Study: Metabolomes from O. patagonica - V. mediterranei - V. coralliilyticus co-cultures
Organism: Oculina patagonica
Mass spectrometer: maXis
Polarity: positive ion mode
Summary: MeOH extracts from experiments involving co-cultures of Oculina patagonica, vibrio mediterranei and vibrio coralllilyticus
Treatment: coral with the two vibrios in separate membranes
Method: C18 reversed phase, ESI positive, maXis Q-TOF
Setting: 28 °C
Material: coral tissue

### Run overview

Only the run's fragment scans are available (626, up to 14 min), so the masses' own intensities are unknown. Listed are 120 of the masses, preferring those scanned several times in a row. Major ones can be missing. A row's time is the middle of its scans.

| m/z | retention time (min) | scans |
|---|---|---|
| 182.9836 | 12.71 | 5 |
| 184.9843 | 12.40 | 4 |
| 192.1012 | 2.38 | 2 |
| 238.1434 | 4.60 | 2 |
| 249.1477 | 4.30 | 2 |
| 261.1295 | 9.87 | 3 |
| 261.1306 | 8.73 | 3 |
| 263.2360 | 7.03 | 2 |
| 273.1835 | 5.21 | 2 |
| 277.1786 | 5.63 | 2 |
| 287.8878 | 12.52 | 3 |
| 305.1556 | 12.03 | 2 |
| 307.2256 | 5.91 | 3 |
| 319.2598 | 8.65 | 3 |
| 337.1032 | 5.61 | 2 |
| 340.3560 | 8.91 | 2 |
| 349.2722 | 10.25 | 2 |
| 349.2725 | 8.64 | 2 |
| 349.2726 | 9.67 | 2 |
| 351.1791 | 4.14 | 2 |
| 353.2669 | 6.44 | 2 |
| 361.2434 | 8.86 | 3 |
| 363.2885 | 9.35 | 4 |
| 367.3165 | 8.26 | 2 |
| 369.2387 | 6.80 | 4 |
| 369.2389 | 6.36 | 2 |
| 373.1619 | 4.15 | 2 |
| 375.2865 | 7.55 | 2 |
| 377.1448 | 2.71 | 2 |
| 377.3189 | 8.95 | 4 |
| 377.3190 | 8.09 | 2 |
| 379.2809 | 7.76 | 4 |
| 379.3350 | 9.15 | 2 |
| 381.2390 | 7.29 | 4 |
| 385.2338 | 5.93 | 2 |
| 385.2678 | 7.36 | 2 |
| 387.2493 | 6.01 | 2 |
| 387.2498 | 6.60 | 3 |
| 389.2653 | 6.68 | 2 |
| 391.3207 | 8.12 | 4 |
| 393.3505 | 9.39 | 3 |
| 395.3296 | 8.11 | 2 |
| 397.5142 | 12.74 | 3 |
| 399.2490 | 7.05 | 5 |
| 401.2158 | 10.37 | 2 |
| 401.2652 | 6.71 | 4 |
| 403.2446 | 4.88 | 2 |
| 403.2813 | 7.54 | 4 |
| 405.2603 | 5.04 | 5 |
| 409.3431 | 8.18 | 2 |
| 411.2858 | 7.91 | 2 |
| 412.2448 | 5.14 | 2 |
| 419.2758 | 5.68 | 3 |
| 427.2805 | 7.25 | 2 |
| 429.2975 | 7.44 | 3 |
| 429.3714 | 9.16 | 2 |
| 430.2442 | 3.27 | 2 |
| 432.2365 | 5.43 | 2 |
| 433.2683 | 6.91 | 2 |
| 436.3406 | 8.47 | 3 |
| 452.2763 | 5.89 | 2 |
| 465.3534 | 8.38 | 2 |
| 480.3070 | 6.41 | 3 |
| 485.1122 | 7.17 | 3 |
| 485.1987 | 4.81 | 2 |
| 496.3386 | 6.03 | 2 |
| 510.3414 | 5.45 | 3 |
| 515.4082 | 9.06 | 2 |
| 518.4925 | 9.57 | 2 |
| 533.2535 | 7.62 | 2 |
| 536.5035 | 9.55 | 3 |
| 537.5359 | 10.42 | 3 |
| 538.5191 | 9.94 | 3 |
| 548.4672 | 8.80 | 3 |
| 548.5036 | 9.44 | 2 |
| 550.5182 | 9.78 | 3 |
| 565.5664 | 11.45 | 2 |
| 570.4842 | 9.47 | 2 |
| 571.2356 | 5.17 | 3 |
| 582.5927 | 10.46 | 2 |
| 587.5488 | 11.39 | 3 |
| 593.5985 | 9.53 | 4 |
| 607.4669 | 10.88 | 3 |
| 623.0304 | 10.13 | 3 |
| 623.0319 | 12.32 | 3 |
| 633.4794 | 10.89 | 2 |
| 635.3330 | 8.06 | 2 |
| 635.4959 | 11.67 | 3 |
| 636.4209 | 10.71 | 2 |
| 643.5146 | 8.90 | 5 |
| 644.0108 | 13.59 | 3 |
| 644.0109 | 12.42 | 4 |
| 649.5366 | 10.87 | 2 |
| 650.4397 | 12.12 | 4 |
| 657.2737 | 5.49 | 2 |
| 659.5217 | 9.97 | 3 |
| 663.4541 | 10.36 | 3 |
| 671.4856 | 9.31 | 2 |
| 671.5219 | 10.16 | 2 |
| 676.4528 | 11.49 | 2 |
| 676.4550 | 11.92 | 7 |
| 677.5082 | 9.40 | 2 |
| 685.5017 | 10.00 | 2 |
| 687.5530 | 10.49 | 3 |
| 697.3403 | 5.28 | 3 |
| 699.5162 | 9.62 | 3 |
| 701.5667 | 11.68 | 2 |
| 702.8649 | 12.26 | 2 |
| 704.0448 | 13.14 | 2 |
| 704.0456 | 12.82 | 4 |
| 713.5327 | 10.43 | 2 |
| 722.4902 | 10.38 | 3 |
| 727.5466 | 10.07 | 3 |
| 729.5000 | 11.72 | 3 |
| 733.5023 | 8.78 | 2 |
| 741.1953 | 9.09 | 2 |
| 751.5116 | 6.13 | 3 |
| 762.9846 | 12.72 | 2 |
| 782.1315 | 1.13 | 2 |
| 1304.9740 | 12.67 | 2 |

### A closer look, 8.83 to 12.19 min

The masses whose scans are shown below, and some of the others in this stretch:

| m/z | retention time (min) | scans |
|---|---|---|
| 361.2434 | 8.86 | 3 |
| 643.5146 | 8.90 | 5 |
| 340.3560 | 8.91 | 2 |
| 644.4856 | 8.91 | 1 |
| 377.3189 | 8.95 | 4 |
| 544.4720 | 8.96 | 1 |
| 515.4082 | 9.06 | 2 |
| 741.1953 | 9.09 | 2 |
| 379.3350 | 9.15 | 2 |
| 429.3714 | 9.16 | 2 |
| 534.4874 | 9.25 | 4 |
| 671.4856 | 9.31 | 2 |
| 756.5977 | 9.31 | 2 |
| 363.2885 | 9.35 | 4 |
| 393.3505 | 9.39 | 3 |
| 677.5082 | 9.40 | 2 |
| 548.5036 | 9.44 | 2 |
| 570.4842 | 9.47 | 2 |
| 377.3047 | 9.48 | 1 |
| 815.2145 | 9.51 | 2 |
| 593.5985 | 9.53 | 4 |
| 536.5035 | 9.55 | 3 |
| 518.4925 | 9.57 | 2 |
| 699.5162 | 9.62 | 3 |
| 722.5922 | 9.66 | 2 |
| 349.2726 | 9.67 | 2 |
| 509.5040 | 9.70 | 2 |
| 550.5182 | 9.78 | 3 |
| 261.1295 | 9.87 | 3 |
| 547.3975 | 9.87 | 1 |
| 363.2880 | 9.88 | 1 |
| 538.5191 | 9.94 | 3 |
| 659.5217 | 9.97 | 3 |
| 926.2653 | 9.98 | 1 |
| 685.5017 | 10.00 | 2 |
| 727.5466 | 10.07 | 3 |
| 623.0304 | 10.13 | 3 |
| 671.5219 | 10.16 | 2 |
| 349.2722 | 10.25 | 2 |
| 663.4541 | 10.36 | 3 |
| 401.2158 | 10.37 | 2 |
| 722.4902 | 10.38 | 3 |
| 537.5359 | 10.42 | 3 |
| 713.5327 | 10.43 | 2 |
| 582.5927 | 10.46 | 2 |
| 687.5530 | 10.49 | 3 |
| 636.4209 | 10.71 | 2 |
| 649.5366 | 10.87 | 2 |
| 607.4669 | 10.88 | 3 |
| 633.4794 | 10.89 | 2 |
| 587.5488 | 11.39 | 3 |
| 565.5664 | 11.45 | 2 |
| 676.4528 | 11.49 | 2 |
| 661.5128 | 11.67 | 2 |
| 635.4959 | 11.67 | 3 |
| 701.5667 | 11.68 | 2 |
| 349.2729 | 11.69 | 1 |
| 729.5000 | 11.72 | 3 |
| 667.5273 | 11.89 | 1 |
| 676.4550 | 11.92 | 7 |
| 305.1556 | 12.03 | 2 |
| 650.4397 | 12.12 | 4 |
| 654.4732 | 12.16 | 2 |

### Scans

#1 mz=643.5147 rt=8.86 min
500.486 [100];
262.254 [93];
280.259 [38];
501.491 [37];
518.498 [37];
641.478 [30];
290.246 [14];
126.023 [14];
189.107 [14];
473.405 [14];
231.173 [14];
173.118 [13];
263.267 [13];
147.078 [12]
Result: Tentative composition C36H72N2O5P+. This scan alone may not settle the call. (p = 0.69).
Assigned peaks:
- 231.173 = C16H23O+
- 262.254 = C18H32N+
- 290.246 = C19H32NO+
- 500.486 = C34H62NO+
Possible structures for C36H71N2O5P [M+H]+ (probability):
- 27% CCCCCCCCCC=CCCC=CC(O)C(COP(=O)(O)CCN)NC(=O)CCCCCCCCCCCCCCC
- 73% none of these

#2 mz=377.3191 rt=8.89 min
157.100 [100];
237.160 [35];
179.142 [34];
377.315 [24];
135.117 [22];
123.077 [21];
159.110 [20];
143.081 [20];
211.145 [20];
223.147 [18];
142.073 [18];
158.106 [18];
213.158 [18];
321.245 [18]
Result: Tentative composition C28H41+. This scan alone may not settle the call. Much of the strong signal is not assigned to this ion.

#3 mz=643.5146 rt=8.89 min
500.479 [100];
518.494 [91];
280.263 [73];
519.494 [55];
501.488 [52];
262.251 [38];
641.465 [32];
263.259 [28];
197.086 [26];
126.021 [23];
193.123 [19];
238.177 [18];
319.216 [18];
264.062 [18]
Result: Tentative composition C36H72N2O5P+. This scan alone may not settle the call. (p = 0.68).
Assigned peaks:
- 193.123 = C12H17O2+
- 262.251 = C18H32N+
- 280.263 = C18H34NO+
- 518.494 = C34H64NO2+ (C2H8NO3P lost)
Possible structures for C36H71N2O5P [M+H]+ (probability):
- 27% CCCCCCCCCC=CCCC=CC(O)C(COP(=O)(O)CCN)NC(=O)CCCCCCCCCCCCCCC
- 73% none of these

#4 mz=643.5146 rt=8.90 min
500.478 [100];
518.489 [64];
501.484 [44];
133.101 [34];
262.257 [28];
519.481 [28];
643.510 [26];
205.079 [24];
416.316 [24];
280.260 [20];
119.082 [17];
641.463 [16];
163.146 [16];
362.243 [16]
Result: Tentative composition C36H72N2O5P+. This scan alone may not settle the call. (p = 0.67).
Assigned peaks:
- 119.082 = C4H11N2O2+
- 133.101 = C10H13+
- 362.243 = C18H37NO4P+
Possible structures for C36H71N2O5P [M+H]+ (probability):
- 27% CCCCCCCCCC=CCCC=CC(O)C(COP(=O)(O)CCN)NC(=O)CCCCCCCCCCCCCCC
- 73% none of these

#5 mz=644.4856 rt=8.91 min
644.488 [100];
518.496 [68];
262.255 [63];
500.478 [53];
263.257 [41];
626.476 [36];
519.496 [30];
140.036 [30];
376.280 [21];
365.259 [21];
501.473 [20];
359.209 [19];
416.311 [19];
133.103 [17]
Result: Mass differences fit H2O to 626.476.

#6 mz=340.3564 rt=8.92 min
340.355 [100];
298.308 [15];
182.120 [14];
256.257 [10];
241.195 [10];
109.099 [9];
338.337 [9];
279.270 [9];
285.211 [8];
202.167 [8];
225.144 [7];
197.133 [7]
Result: Tentative composition C22H46NO+. This scan alone may not settle the call.

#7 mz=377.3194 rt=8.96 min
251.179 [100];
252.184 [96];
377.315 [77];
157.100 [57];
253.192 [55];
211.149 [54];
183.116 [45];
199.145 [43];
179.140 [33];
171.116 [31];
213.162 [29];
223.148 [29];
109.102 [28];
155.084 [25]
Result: Small ions: 109.102 C8H13+.

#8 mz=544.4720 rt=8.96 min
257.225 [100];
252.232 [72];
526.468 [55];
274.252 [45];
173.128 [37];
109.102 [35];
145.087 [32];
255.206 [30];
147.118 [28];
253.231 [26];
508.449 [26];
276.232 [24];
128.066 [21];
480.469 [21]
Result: Tentative composition C35H62NO3+. (p = 0.60).
Assigned peaks:
- 109.102 = C8H13+
- 145.087 = C7H13O3+
- 147.118 = C11H15+
- 252.232 = C16H30NO+
- 257.225 = C19H29+
- 274.252 = C19H32N+
- 276.232 = C18H30NO+
- 508.449 = C35H58NO+ (2 H2O lost)

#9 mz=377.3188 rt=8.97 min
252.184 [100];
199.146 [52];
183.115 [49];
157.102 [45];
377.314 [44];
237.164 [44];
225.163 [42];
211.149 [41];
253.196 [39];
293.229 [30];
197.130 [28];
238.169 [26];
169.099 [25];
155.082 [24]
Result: Tentative composition C28H41+. Another ion of the same compound would help confirm this. Much of the strong signal is not assigned to this ion.

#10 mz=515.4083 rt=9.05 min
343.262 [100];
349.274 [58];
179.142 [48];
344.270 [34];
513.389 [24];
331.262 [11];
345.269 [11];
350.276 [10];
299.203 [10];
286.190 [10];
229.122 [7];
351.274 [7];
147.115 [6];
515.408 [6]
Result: Tentative composition C33H55O4+. (p = 0.50).
Assigned peaks:
- 179.142 = C12H19O+
- 229.122 = C15H17O2+
- 299.203 = C20H27O2+
- 331.262 = C22H35O2+ (C11H20O2 lost)
- 343.262 = C23H35O2+ (C10H20O2 lost)
- 349.274 = C22H37O3+ (C11H18O lost)
- 515.408 = C33H55O4+ (precursor)

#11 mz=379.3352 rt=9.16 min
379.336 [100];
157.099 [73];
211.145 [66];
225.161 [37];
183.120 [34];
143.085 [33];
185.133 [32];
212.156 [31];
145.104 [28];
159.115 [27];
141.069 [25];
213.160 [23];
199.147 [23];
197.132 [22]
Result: Tentative composition C28H43+. Much of the strong signal is not assigned to this ion.

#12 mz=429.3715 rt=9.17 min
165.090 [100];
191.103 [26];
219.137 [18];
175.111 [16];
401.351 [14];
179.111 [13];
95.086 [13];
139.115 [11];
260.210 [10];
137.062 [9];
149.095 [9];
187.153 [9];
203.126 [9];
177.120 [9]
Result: The ion is C29H49O2+. (p = 0.98).
Assigned peaks:
- 95.086 = C7H11+
- 165.090 = C10H13O2+
- 175.111 = C12H15O+
- 219.137 = C14H19O2+

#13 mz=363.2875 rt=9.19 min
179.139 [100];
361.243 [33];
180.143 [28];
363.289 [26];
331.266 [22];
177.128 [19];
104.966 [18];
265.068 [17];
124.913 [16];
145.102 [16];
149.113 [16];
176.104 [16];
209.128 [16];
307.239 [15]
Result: Tentative composition C23H39O3+. This scan alone may not settle the call. Much of the strong signal is not assigned to this ion.

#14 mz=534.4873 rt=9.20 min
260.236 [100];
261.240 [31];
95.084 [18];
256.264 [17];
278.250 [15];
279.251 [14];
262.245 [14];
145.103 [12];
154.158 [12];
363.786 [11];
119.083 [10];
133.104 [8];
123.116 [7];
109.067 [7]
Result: Tentative composition C34H64NO3+. (p = 0.89).
Assigned peaks:
- 123.116 = C9H15+
- 256.264 = C16H34NO+
- 260.236 = C18H30N+
- 278.250 = C18H32NO+

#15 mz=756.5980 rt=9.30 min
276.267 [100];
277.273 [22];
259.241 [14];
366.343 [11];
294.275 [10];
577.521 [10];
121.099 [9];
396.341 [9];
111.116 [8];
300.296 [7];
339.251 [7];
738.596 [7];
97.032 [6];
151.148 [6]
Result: Likely the lipid HexCer 37:2;O3 (C43H81NO9, [M+H]+). (p = 0.75).
Assigned peaks:
- 111.116 = C8H15+
- 151.148 = C11H19+
- 259.241 = C19H31+
- 276.267 = C19H34N+
- 339.251 = C20H35O4+
- 577.521 = C37H69O4+ (C6H13NO5 lost)

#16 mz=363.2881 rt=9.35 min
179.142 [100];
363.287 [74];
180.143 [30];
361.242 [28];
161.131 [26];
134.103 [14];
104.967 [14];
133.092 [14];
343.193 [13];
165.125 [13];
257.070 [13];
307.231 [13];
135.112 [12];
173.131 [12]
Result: Tentative composition C23H39O3+.

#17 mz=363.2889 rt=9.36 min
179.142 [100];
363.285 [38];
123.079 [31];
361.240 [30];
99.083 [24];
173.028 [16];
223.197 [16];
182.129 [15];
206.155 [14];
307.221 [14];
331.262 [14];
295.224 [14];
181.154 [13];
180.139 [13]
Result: Tentative composition C23H39O3+.

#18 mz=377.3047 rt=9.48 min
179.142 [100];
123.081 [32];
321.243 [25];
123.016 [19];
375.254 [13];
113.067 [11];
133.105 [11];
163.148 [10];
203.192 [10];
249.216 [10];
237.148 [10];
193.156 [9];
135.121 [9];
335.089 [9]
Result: Mass differences fit C4H8 to 321.243. Formula candidates: C24H41O3+, score 0.53. If C24H41O3+: fragments: 321.243 C20H33O3+, 237.148 C14H21O3+, 179.142 C12H19O+, 163.148 C12H19+, 123.081 C8H11O+.

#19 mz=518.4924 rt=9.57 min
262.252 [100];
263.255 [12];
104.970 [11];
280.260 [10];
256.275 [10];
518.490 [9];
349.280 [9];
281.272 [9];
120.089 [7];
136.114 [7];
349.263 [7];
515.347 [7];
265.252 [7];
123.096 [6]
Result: The ion is C34H64NO2+. (p = 0.98).
Assigned peaks:
- 262.252 = C18H32N+
- 265.252 = C18H33O+
- 518.490 = C34H64NO2+ (precursor)

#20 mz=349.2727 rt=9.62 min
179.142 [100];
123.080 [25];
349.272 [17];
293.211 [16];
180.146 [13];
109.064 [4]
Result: The ion is C22H37O3+. (p = 1.00).
Assigned peaks:
- 109.064 = C7H9O+
- 123.080 = C8H11O+
- 179.142 = C12H19O+ (C10H18O2 lost)
- 293.211 = C18H29O3+ (C4H8 lost)
- 349.272 = C22H37O3+ (precursor)

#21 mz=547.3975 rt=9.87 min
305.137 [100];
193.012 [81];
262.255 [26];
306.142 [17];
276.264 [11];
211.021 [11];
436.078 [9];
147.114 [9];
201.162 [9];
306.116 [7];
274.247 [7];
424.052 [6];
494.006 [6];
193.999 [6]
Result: C33H55O6+; most likely C33H54O6 as [M+H]+. No structure assigned. (p = 0.94). Likely class: Benzene and substituted derivatives.
Assigned peaks:
- 193.012 = C9H5O5+
- 305.137 = C17H21O5+
Possible structures for C33H54O6 [M+H]+ (probability):
- 21% Tris(2-ethylhexyl)trimellitate, CCCCC(CC)COC(=O)c1ccc(C(=O)OCC(CC)CCCC)c(C(=O)OCC(CC)CCCC)c1
- 18% trioctyl benzene-1,2,4-tricarboxylate, CCCCCCCCOC(=O)c1ccc(C(=O)OCCCCCCCC)c(C(=O)OCCCCCCCC)c1
- 61% none of these

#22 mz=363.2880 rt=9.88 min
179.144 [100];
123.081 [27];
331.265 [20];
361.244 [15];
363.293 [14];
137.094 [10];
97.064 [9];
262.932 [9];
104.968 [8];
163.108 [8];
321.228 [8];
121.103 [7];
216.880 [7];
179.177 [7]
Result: Tentative composition C23H39O3+. (p = 0.60).
Assigned peaks:
- 97.064 = C6H9O+
- 121.103 = C9H13+
- 123.081 = C8H11O+
- 179.144 = C12H19O+ (C11H20O2 lost)
- 331.265 = C22H35O2+ (CH4O lost)
- 363.293 = C23H39O3+ (precursor)

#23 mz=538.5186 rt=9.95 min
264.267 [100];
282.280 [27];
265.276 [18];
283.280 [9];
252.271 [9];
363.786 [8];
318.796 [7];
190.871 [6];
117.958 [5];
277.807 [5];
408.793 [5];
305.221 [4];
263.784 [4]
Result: Fragments are those of a ceramide. Mass fits Cer 18:1;O2/16:0, C34H67NO3, as [M+H]+.
Assigned peaks:
- 264.267 = C18H34N+
- 282.280 = C18H36NO+

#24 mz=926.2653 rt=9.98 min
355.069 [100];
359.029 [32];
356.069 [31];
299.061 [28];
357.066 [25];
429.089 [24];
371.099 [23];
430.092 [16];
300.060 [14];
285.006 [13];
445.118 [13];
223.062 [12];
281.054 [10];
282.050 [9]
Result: Reads as siloxane background ion. (p = 0.95)

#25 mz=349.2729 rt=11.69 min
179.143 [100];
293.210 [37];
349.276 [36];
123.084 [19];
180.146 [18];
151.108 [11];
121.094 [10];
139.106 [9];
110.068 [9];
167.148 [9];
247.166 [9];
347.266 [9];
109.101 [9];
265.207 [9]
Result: Tentative composition C22H37O3+. (p = 0.79).
Assigned peaks:
- 109.101 = C8H13+
- 179.143 = C12H19O+ (C10H18O2 lost)
- 293.210 = C18H29O3+ (C4H8 lost)
- 349.276 = C22H37O3+ (precursor)
Possible structures for C22H36O3 [M+H]+ (probability):
- 10% 12,15-Epoxy-13,14-dimethyleicosa-10,12,14-trienoic acid, CCCCCc1oc(C=CCCCCCCCCC(=O)O)c(C)c1C
- 3% CCCC=Cc1oc(CCCCCCCCCCC(=O)O)c(C)c1C
- 87% none of these

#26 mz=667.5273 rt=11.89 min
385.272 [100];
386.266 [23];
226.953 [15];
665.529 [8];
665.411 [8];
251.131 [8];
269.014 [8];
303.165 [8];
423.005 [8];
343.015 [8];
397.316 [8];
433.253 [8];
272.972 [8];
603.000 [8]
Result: Tentative composition C43H71O5+. (p = 0.59).
Assigned peaks:
- 385.272 = C25H37O3+

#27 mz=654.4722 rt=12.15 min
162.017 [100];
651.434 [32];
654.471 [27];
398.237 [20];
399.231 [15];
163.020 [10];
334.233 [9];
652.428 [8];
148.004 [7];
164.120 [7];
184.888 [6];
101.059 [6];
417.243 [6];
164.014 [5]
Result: Tentative composition C40H64NO6+. (p = 0.60).
Assigned peaks:
- 101.059 = C5H9O2+
- 654.471 = C40H64NO6+ (precursor)

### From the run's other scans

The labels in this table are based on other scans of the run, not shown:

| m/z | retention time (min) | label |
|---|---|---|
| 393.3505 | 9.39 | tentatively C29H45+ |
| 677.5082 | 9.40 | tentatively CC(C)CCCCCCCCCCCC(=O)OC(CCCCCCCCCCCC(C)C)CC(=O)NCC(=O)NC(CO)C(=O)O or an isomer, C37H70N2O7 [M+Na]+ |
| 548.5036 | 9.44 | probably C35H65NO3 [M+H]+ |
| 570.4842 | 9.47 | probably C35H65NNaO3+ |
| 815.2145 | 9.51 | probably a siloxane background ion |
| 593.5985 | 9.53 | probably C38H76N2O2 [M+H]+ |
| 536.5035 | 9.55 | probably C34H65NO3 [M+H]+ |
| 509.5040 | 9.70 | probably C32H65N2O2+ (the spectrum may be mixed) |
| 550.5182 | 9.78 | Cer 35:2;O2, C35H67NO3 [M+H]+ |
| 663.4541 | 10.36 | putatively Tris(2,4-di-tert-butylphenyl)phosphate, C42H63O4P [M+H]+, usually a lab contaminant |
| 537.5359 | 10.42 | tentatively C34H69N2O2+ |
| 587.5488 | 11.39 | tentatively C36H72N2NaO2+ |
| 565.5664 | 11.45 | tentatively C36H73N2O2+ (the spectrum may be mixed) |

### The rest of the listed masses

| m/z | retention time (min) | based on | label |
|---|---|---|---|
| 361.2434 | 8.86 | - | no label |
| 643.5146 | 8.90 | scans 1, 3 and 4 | tentatively C36H72N2O5P+ |
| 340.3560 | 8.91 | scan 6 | tentatively C22H46NO+ |
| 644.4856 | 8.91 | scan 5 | no label |
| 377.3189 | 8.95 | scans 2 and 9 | tentatively C28H41+ (the spectrum may be mixed) |
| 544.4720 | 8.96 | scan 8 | tentatively C35H62NO3+ |
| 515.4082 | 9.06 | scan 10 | tentatively C33H55O4+ |
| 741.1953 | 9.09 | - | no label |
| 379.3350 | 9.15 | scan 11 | tentatively C28H43+ (the spectrum may be mixed) |
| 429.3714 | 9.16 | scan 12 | C29H49O2+ |
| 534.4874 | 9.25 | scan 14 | tentatively C34H64NO3+ |
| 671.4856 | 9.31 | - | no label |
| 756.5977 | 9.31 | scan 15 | likely HexCer 37:2;O3, C43H81NO9 [M+H]+ |
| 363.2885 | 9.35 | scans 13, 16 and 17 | tentatively C23H39O3+ (the spectrum may be mixed) |
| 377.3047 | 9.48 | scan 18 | no label |
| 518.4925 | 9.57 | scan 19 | C34H64NO2+ |
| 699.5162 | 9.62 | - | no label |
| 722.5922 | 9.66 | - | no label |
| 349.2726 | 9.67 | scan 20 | C22H37O3+ |
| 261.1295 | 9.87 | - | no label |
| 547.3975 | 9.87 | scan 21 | probably C33H54O6 [M+H]+ |
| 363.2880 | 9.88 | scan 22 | tentatively C23H39O3+ |
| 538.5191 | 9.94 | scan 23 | Cer 18:1;O2/16:0, C34H67NO3 [M+H]+ |
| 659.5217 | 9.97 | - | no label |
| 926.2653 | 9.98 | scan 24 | probably a siloxane background ion |
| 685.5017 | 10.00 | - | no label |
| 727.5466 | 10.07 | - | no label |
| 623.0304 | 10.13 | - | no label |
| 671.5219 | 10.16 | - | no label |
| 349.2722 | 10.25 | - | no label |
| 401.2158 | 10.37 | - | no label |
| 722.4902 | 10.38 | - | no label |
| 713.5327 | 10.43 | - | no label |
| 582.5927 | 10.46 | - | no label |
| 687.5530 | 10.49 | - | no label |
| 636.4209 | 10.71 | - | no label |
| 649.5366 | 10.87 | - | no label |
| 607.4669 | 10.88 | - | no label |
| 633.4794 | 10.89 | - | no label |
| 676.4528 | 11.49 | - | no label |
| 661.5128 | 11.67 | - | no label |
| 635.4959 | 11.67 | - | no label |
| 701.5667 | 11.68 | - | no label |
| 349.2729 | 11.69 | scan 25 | tentatively C22H37O3+ |
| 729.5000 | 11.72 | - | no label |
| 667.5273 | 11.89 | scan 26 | tentatively C43H71O5+ |
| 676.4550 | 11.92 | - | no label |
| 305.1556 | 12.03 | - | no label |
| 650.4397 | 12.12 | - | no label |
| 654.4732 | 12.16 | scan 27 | tentatively C40H64NO6+ |